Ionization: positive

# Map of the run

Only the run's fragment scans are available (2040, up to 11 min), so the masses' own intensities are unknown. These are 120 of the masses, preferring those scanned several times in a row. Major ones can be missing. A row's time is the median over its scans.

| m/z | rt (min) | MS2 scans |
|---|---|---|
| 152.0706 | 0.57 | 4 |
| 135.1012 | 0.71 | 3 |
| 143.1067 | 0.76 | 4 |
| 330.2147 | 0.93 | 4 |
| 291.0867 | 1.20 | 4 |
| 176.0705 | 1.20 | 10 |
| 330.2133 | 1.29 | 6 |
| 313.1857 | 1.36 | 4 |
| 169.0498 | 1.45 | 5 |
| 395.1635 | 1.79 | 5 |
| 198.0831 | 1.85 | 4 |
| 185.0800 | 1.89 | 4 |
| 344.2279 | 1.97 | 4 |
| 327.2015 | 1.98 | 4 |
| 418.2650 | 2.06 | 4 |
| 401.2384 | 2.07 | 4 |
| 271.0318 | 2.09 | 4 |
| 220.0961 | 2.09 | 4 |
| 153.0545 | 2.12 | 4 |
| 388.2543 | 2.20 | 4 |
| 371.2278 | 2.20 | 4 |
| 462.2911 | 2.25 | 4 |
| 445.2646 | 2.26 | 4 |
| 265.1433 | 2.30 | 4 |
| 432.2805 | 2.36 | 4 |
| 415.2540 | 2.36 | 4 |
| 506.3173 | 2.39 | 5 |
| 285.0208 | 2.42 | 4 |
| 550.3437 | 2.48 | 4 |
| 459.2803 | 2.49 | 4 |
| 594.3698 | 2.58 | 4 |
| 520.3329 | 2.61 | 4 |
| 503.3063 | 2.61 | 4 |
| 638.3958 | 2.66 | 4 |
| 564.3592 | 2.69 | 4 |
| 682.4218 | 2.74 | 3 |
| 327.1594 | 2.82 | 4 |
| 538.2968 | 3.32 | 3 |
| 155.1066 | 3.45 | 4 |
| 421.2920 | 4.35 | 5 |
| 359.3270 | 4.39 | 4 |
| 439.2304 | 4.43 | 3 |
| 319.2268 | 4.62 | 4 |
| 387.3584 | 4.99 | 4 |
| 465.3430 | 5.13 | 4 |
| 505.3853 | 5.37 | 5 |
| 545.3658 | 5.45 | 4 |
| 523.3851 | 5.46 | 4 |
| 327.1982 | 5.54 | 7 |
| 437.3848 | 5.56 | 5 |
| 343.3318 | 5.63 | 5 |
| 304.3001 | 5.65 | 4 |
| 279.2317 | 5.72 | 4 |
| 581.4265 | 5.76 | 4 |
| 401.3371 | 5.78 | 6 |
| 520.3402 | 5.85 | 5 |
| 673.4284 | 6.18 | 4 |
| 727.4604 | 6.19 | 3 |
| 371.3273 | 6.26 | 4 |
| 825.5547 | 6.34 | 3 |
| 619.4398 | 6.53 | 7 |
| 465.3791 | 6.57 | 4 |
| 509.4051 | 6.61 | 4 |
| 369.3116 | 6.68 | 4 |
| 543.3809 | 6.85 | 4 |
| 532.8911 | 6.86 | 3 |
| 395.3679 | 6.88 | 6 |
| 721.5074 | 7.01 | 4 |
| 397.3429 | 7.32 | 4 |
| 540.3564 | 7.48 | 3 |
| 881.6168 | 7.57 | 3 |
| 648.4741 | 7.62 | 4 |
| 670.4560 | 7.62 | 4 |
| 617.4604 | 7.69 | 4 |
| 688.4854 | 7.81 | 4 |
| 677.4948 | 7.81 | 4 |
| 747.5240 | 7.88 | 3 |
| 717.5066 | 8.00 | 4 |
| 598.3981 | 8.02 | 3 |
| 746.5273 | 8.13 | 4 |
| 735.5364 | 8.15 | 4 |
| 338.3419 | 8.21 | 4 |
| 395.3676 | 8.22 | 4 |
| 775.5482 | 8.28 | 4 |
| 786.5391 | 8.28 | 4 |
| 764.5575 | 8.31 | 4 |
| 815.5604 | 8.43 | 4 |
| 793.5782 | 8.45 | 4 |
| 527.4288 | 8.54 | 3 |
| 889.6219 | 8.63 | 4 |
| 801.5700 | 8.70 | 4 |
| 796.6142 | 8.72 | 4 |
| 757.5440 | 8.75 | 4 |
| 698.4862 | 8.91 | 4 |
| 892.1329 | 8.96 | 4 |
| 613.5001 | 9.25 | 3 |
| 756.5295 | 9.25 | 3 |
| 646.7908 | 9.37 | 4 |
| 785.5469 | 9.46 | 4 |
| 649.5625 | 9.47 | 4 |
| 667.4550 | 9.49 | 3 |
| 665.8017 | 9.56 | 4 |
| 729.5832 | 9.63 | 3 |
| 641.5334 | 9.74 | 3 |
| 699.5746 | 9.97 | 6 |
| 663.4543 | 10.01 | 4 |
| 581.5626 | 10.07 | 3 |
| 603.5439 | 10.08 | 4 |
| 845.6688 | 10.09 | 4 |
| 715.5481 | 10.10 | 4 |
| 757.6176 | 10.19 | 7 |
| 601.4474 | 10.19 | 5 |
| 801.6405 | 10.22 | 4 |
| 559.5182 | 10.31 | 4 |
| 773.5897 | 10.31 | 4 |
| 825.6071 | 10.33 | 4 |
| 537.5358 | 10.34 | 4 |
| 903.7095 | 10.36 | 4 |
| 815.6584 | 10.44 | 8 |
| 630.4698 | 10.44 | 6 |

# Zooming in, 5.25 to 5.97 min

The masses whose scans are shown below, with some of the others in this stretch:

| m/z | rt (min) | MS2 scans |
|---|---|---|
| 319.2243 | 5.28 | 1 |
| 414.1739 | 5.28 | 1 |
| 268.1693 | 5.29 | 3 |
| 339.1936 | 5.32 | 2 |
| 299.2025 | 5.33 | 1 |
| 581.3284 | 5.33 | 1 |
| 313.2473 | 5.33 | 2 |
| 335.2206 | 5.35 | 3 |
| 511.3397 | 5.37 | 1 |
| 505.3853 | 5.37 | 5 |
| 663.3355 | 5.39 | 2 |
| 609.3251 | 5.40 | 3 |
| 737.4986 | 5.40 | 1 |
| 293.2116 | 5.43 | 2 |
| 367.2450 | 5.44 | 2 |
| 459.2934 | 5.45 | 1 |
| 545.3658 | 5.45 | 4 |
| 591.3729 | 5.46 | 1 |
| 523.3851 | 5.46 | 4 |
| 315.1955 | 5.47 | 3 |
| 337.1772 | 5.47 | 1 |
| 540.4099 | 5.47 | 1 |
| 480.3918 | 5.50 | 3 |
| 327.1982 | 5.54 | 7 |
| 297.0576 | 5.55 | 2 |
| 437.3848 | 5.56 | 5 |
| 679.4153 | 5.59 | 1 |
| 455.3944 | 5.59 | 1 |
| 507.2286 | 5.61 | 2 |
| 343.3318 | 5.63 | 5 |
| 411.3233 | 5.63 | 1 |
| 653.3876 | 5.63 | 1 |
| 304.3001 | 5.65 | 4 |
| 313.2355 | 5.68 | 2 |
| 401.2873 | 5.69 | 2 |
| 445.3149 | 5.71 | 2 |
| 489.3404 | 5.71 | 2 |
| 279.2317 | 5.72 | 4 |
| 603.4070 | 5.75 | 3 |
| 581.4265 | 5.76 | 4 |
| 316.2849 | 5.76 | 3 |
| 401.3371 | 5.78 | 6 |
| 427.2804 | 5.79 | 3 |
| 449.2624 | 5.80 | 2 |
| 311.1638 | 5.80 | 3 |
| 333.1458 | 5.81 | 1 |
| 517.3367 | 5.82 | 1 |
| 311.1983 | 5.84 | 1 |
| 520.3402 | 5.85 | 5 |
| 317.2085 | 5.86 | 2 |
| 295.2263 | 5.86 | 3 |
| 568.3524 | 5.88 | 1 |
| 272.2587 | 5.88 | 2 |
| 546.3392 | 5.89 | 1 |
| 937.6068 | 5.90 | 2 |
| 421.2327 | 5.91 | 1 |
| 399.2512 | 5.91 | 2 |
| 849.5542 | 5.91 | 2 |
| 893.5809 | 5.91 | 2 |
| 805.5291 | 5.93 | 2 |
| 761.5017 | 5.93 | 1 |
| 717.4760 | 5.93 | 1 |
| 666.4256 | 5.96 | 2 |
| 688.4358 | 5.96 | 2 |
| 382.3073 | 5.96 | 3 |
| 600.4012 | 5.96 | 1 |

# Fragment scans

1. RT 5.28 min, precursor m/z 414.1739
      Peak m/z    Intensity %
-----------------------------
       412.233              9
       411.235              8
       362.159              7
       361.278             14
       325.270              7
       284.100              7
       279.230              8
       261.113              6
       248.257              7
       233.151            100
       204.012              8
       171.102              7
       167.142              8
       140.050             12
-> Fragments with one fitting formula: 171.102 C9H15O3+. Formula candidates: C17H29NNaO9+, score 0.13.

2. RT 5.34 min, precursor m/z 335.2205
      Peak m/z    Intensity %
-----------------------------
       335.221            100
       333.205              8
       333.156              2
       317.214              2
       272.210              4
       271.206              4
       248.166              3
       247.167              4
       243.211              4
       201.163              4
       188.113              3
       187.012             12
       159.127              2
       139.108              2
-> Tentative composition C20H31O4+.

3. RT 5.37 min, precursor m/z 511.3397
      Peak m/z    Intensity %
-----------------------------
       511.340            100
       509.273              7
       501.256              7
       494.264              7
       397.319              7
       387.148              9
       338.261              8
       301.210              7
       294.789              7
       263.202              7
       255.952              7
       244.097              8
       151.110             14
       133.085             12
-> Tentative composition C30H48NaO5+. This scan alone may not settle the call.

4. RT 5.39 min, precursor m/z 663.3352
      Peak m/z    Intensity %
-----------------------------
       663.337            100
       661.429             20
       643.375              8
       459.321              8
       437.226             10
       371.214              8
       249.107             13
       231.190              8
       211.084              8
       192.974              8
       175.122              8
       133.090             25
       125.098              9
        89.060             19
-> Tentative composition C33H52NaO12+. This scan alone may not settle the call.

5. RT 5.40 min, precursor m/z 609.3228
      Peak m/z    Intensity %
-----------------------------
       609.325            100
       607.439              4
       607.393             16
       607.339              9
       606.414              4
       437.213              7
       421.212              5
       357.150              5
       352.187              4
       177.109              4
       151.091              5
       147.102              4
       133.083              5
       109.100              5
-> Tentative composition C30H50NaO11+. Another ion of the same compound would help confirm this.

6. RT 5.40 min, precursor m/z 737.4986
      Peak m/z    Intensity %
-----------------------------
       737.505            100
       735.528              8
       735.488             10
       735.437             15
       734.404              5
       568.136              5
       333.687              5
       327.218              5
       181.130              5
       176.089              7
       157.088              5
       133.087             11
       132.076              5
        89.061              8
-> Tentative composition C36H74NaO13+. Another ion of the same compound would help confirm this.

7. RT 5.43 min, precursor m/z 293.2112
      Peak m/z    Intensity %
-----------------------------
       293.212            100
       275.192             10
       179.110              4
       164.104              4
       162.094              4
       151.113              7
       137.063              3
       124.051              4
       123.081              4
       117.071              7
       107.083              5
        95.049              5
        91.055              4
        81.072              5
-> Tentative composition C18H29O3+.

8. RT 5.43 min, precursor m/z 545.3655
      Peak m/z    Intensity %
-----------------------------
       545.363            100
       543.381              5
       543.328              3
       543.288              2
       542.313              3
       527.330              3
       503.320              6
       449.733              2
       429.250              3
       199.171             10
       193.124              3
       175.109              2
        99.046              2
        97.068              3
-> Tentative composition C27H54NaO9+. Another ion of the same compound would help confirm this.

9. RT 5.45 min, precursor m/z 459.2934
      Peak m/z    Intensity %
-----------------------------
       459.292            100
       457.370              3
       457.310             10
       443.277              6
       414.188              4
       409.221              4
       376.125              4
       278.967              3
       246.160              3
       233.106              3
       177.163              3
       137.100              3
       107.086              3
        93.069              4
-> Fragments with one fitting formula: 107.086 C8H11+.

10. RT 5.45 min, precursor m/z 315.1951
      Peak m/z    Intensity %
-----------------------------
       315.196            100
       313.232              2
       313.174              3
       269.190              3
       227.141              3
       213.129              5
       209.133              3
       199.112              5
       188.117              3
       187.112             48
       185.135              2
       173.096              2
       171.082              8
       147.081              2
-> Tentatively CC(C)c1ccc2c(c1)C(=O)CC1C(C)(C(=O)O)CCCC21C (C20H26O3, [M+H]+). Likely class: Prenol lipids.
Peak formulas, by exact mass:
147.081 C10H11O+
173.096 C12H13O+
187.112 C13H15O+
199.112 C14H15O+
209.133 C16H17+
269.190 C19H25O+ (loss of CH2O2)
315.196 precursor
Possible structures for C20H26O3 [M+H]+ (probability):
CC(C)c1ccc2c(c1)C(=O)CC1C(C)(C(=O)O)CCCC21C (0.65)
CC(C)c1ccc2c(c1)C(=O)CC1C(C)(C)CCCC21C(=O)O (0.06)
CC(C)c1ccc2c(c1)C(=O)CC1C(C)(OC=O)CCCC21C (0.05)
CC(C)c1ccc2c(c1)CC(=O)C1C(C)(C(=O)O)CCCC21C (0.04)
CC(C)c1ccc2c(c1)C(=O)CC1(C)C(C(=O)O)CCCC21C (0.04)
none of these (0.16)

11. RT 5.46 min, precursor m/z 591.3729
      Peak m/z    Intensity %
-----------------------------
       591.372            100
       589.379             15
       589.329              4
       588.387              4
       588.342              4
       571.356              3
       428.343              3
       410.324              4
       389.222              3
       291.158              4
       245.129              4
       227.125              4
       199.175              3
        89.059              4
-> Tentative composition C28H56NaO11+. Another ion of the same compound would help confirm this.

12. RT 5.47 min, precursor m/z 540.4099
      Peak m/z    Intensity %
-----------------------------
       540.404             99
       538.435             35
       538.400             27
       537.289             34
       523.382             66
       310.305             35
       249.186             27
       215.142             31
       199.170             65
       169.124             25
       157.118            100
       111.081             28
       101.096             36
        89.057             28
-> Losses from the precursor: NH3 to 523.382. Fragments with one fitting formula: 111.081 C7H11O+, 101.096 C6H13O+.

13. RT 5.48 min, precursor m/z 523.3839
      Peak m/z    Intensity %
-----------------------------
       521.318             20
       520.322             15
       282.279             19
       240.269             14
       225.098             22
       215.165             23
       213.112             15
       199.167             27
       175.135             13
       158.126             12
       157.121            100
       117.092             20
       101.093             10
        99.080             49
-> Tentative composition C27H55O9+.
Peak formulas, by exact mass:
99.080 C6H11O+
117.092 C6H13O2+
157.121 C9H17O2+
213.112 C11H17O4+
215.165 C12H23O3+
225.098 C8H17O7+

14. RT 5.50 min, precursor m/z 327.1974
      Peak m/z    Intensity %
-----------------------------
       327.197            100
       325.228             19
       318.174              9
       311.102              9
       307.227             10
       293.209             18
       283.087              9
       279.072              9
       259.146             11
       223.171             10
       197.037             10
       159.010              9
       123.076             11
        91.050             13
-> Tentative composition C18H31O3S+. This scan alone may not settle the call.

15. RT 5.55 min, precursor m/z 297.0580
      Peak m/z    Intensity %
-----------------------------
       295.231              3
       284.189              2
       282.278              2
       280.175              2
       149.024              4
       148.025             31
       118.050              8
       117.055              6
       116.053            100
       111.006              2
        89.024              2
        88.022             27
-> Tentative composition C9H17N2O5S2+.
Peak formulas, by exact mass:
88.022 C3H6NS+
116.053 C5H10NS+
118.050 C4H8NO3+
148.025 C5H10NS2+

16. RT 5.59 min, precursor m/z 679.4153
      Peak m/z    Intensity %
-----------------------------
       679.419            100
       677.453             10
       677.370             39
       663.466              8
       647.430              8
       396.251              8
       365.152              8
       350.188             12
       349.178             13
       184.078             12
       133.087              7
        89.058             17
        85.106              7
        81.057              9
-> Tentative composition C39H60NaO8+. This scan alone may not settle the call.

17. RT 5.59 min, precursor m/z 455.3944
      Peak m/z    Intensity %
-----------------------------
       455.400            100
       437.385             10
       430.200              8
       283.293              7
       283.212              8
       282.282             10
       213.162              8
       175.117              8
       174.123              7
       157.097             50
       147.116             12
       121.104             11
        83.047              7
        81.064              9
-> Losses from the precursor: H2O to 437.385. Formula candidates: C25H51N4O3+, score 0.51. Top candidate: [M+H]+ of C25H50N4O3. If C25H51N4O3+: peaks explained: 437.385 C25H49N4O2+, 283.212 C14H27N4O2+, 213.162 C16H21+, 174.123 C7H16N3O2+, 157.097 C7H13N2O2+, 147.116 C11H15+.

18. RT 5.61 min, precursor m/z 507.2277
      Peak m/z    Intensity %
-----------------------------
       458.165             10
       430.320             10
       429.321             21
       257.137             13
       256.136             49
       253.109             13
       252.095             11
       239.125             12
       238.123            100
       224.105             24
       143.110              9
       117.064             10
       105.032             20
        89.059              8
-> [M+H]+ of C32H30N2O4, probably Asperphenamate, O=C(NC(COC(=O)C(Cc1ccccc1)NC(=O)c1ccccc1)Cc1ccccc1)c1ccccc1. Likely class: Carboxylic acids and derivatives.
Peak formulas, by exact mass:
224.105 C12H16O4+•
238.123 C16H16NO+ (piece *CC(Cc1ccccc1)NC(=O)c1ccccc1)
252.095 C20H12+•
253.109 C16H15NO2+•
Possible structures for C32H30N2O4 [M+H]+ (probability):
Asperphenamate, O=C(NC(COC(=O)C(Cc1ccccc1)NC(=O)c1ccccc1)Cc1ccccc1)c1ccccc1 (0.82)
Aurantiamide benzoate, O=C(NC(Cc1ccccc1)C(=O)NC(COC(=O)c1ccccc1)Cc1ccccc1)c1ccccc1 (0.04)
none of these (0.14)

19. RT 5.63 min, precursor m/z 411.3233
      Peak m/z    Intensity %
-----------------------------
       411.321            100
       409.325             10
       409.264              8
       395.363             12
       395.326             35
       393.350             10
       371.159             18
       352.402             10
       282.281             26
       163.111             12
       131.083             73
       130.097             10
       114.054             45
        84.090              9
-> Losses from the precursor: C5H7NO3 to 282.281. Fragments with one fitting formula: 130.097 C5H12N3O+.

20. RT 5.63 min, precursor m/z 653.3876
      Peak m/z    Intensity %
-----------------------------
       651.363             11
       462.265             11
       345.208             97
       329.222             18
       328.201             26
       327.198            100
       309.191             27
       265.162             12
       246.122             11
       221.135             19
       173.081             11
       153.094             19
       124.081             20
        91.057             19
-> Tentative composition C36H61O6S2+. This scan alone may not settle the call.
Peak formulas, by exact mass:
91.057 C4H11S+
173.081 C8H13O4+
221.135 C14H21S+
265.162 C16H25OS+
309.191 C15H33O2S2+
327.198 C18H31O3S+
345.208 C18H33O4S+

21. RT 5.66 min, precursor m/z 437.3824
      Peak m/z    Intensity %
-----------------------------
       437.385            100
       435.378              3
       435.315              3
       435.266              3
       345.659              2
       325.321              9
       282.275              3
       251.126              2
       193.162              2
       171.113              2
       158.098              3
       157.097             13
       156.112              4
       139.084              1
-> Fragments with one fitting formula: 156.112 C7H14N3O+.

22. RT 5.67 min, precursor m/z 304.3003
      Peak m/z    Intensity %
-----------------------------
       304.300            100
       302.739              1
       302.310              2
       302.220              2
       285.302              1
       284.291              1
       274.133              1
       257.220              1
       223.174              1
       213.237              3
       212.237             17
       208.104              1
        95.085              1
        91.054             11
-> [M]+ of C21H38N; a weak lead is Benzododecinium, CCCCCCCCCCCC[N+](C)(C)Cc1ccccc1 or something close to it. Likely class: Benzene and substituted derivatives. This scan alone may not settle the call.
Peak formulas, by exact mass:
91.054 C7H7+
95.085 C7H11+
212.237 C14H30N+ (loss of C7H8)
304.300 precursor

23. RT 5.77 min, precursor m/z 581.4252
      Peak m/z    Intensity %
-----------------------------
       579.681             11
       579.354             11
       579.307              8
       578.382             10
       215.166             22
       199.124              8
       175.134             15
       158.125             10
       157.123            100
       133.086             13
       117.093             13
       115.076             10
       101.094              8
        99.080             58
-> Tentative composition C30H61O10+. This scan alone may not settle the call.
Peak formulas, by exact mass:
99.080 C6H11O+
115.076 C6H11O2+
157.123 C9H17O2+

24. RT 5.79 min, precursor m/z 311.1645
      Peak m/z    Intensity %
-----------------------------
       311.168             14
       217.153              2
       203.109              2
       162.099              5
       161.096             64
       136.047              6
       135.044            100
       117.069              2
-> Avobenzone, COc1ccc(C(=O)CC(=O)c2ccc(C(C)(C)C)cc2)cc1 or a close isomer (C20H22O3, [M+H]+). Likely class: Linear 1,3-diarylpropanoids.
Peak formulas, by exact mass:
135.044 C8H7O2+
161.096 C11H13O+
Possible structures for C20H22O3 [M+H]+ (probability):
Avobenzone, COc1ccc(C(=O)CC(=O)c2ccc(C(C)(C)C)cc2)cc1 (0.48)
none of these (0.52)

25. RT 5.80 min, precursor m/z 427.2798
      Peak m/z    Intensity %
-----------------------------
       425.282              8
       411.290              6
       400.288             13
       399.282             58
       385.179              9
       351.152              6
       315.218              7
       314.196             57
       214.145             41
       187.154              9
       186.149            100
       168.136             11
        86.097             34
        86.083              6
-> C22H39N2O6+; most likely C22H38N2O6 as [M+H]+. No structure assigned. This scan alone may not settle the call.
Peak formulas, by exact mass:
86.097 C5H12N+
186.149 C10H20NO2+
214.145 C11H20NO3+
314.196 C16H28NO5+
Possible structures for C22H38N2O6 [M+H]+ (probability):
Angolide, CCC(C)C1N=C(O)C(C(C)C)OC(=O)C(C(C)CC)N=C(O)C(C(C)C)OC1=O (0.15)
CC(C)C1OC(=O)C(C(C)C)N(C)C(=O)C(C(C)C)OC(=O)C(C(C)C)N(C)C1=O (0.15)
CCC(C)C1NC(=O)C(C(C)C)OC(=O)C(C(C)C)OC(=O)C(C(C)C)N(C)C1=O (in silico) (0.03)
none of these (0.67)

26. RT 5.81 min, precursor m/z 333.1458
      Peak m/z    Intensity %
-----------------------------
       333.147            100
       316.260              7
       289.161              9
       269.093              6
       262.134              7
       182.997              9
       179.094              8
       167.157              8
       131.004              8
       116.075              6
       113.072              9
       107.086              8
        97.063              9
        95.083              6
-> Appears at about the same time as scan 24, and together they fit one molecule, C20H22O3, as [M+H]+ there and [M+Na]+ here. That would make the ion C20H22NaO3+.

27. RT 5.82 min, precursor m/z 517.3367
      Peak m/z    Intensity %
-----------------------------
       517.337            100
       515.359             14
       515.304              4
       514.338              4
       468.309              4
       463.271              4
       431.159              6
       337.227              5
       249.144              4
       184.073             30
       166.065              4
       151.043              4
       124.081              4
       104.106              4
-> Fragments with one fitting formula: 104.106 C5H14NO+.

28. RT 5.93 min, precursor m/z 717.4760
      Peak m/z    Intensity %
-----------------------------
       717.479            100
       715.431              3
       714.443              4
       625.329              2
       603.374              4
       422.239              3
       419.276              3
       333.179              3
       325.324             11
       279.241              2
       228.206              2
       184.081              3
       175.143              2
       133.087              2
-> Not annotated.

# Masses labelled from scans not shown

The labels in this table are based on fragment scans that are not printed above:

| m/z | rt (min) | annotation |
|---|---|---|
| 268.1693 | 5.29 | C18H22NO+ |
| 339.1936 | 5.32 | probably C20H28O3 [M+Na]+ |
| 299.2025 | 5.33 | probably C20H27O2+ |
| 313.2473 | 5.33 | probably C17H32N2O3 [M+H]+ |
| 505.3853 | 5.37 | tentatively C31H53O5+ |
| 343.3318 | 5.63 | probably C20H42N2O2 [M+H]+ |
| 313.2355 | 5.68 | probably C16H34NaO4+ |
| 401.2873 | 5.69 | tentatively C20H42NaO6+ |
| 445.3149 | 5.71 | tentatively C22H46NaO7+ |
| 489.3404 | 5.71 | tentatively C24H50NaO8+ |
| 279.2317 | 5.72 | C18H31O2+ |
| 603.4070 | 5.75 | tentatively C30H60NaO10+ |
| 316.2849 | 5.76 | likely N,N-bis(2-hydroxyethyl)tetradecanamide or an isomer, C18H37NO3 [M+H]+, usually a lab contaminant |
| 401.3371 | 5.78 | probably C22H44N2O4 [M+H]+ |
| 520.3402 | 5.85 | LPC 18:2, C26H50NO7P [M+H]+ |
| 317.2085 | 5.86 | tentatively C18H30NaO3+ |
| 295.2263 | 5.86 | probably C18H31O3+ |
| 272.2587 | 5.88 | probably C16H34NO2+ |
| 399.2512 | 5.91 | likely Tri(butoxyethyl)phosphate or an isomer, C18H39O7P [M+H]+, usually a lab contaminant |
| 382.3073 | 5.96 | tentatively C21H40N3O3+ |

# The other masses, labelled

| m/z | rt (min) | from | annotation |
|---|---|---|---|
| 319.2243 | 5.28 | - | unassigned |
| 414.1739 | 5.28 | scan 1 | unassigned |
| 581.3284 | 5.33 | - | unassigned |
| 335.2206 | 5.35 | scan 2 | tentatively C20H31O4+ |
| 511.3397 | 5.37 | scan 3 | tentatively C30H48NaO5+ |
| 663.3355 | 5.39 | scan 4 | tentatively C33H52NaO12+ |
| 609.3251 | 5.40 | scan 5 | tentatively C30H50NaO11+ |
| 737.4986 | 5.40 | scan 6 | tentatively C36H74NaO13+ |
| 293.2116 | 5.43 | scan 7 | tentatively C18H29O3+ |
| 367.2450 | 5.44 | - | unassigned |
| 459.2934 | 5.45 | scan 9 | unassigned |
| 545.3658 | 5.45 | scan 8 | tentatively C27H54NaO9+ |
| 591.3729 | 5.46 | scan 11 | tentatively C28H56NaO11+ |
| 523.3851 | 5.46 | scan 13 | tentatively C27H55O9+ |
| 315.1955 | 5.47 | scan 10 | tentatively CC(C)c1ccc2c(c1)C(=O)CC1C(C)(C(=O)O)CCCC21C, C20H26O3 [M+H]+ |
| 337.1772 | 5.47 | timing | probably [M+Na]+ of the molecule that gives 315.1955 (tentatively CC(C)c1ccc2c(c1)C(=O)CC1C(C)(C(=O)O)CCCC21C) |
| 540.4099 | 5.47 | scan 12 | unassigned |
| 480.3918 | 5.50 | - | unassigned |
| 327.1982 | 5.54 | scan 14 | tentatively C18H31O3S+ |
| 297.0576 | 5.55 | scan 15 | tentatively C9H17N2O5S2+ |
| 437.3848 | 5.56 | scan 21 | unassigned |
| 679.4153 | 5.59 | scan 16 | tentatively C39H60NaO8+ |
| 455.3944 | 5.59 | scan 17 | unassigned |
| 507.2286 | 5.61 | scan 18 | likely Asperphenamate, C32H30N2O4 [M+H]+ |
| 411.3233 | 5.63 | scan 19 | unassigned |
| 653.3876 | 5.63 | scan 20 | tentatively C36H61O6S2+ |
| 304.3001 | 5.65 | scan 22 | tentatively Benzododecinium or an isomer, C21H38N [M]+, usually a lab contaminant |
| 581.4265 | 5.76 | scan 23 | tentatively C30H61O10+ |
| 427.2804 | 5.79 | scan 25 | probably C22H38N2O6 [M+H]+ |
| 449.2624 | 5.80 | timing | probably [M+Na]+ of the molecule that gives 427.2804 (C22H38N2O6) |
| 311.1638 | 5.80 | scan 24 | Avobenzone or an isomer, C20H22O3 [M+H]+ |
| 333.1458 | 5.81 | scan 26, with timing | probably [M+Na]+ of the molecule that gives 311.1638 (Avobenzone or an isomer) |
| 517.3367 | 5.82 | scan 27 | unassigned |
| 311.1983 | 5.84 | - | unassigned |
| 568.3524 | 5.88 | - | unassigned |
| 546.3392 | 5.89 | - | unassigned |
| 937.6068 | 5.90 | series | probably an ethoxylated polymer, in a series with steps of C2H4O |
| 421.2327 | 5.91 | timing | probably [M+Na]+ of the molecule that gives 399.2512 (likely Tri(butoxyethyl)phosphate or an isomer), usually a lab contaminant |
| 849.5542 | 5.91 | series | probably an ethoxylated polymer, in a series with steps of C2H4O |
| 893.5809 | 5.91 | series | probably an ethoxylated polymer, in a series with steps of C2H4O |
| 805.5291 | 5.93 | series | probably an ethoxylated polymer, in a series with steps of C2H4O |
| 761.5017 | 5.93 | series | probably an ethoxylated polymer, in a series with steps of C2H4O |
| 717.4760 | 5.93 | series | probably an ethoxylated polymer, in a series with steps of C2H4O |
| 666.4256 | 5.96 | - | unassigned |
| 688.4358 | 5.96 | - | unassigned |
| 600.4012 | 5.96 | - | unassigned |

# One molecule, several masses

- At 5.47 min, 2 masses probably come from one molecule, tentatively CC(C)c1ccc2c(c1)C(=O)CC1C(C)(C(=O)O)CCCC21C (C20H26O3): 315.1955 [M+H]+ and 337.1772 [M+Na]+.
- At 5.79 min, 2 masses probably come from one molecule, C22H38N2O6: 427.2804 [M+H]+ and 449.2624 [M+Na]+.
- At 5.80 min, 2 masses probably come from one molecule, Avobenzone or an isomer (C20H22O3): 311.1638 [M+H]+ and 333.1458 [M+Na]+.
- At 5.91 min, 2 masses probably come from one molecule, likely Tri(butoxyethyl)phosphate or an isomer (C18H39O7P), usually a lab contaminant: 399.2512 [M+H]+ and 421.2327 [M+Na]+.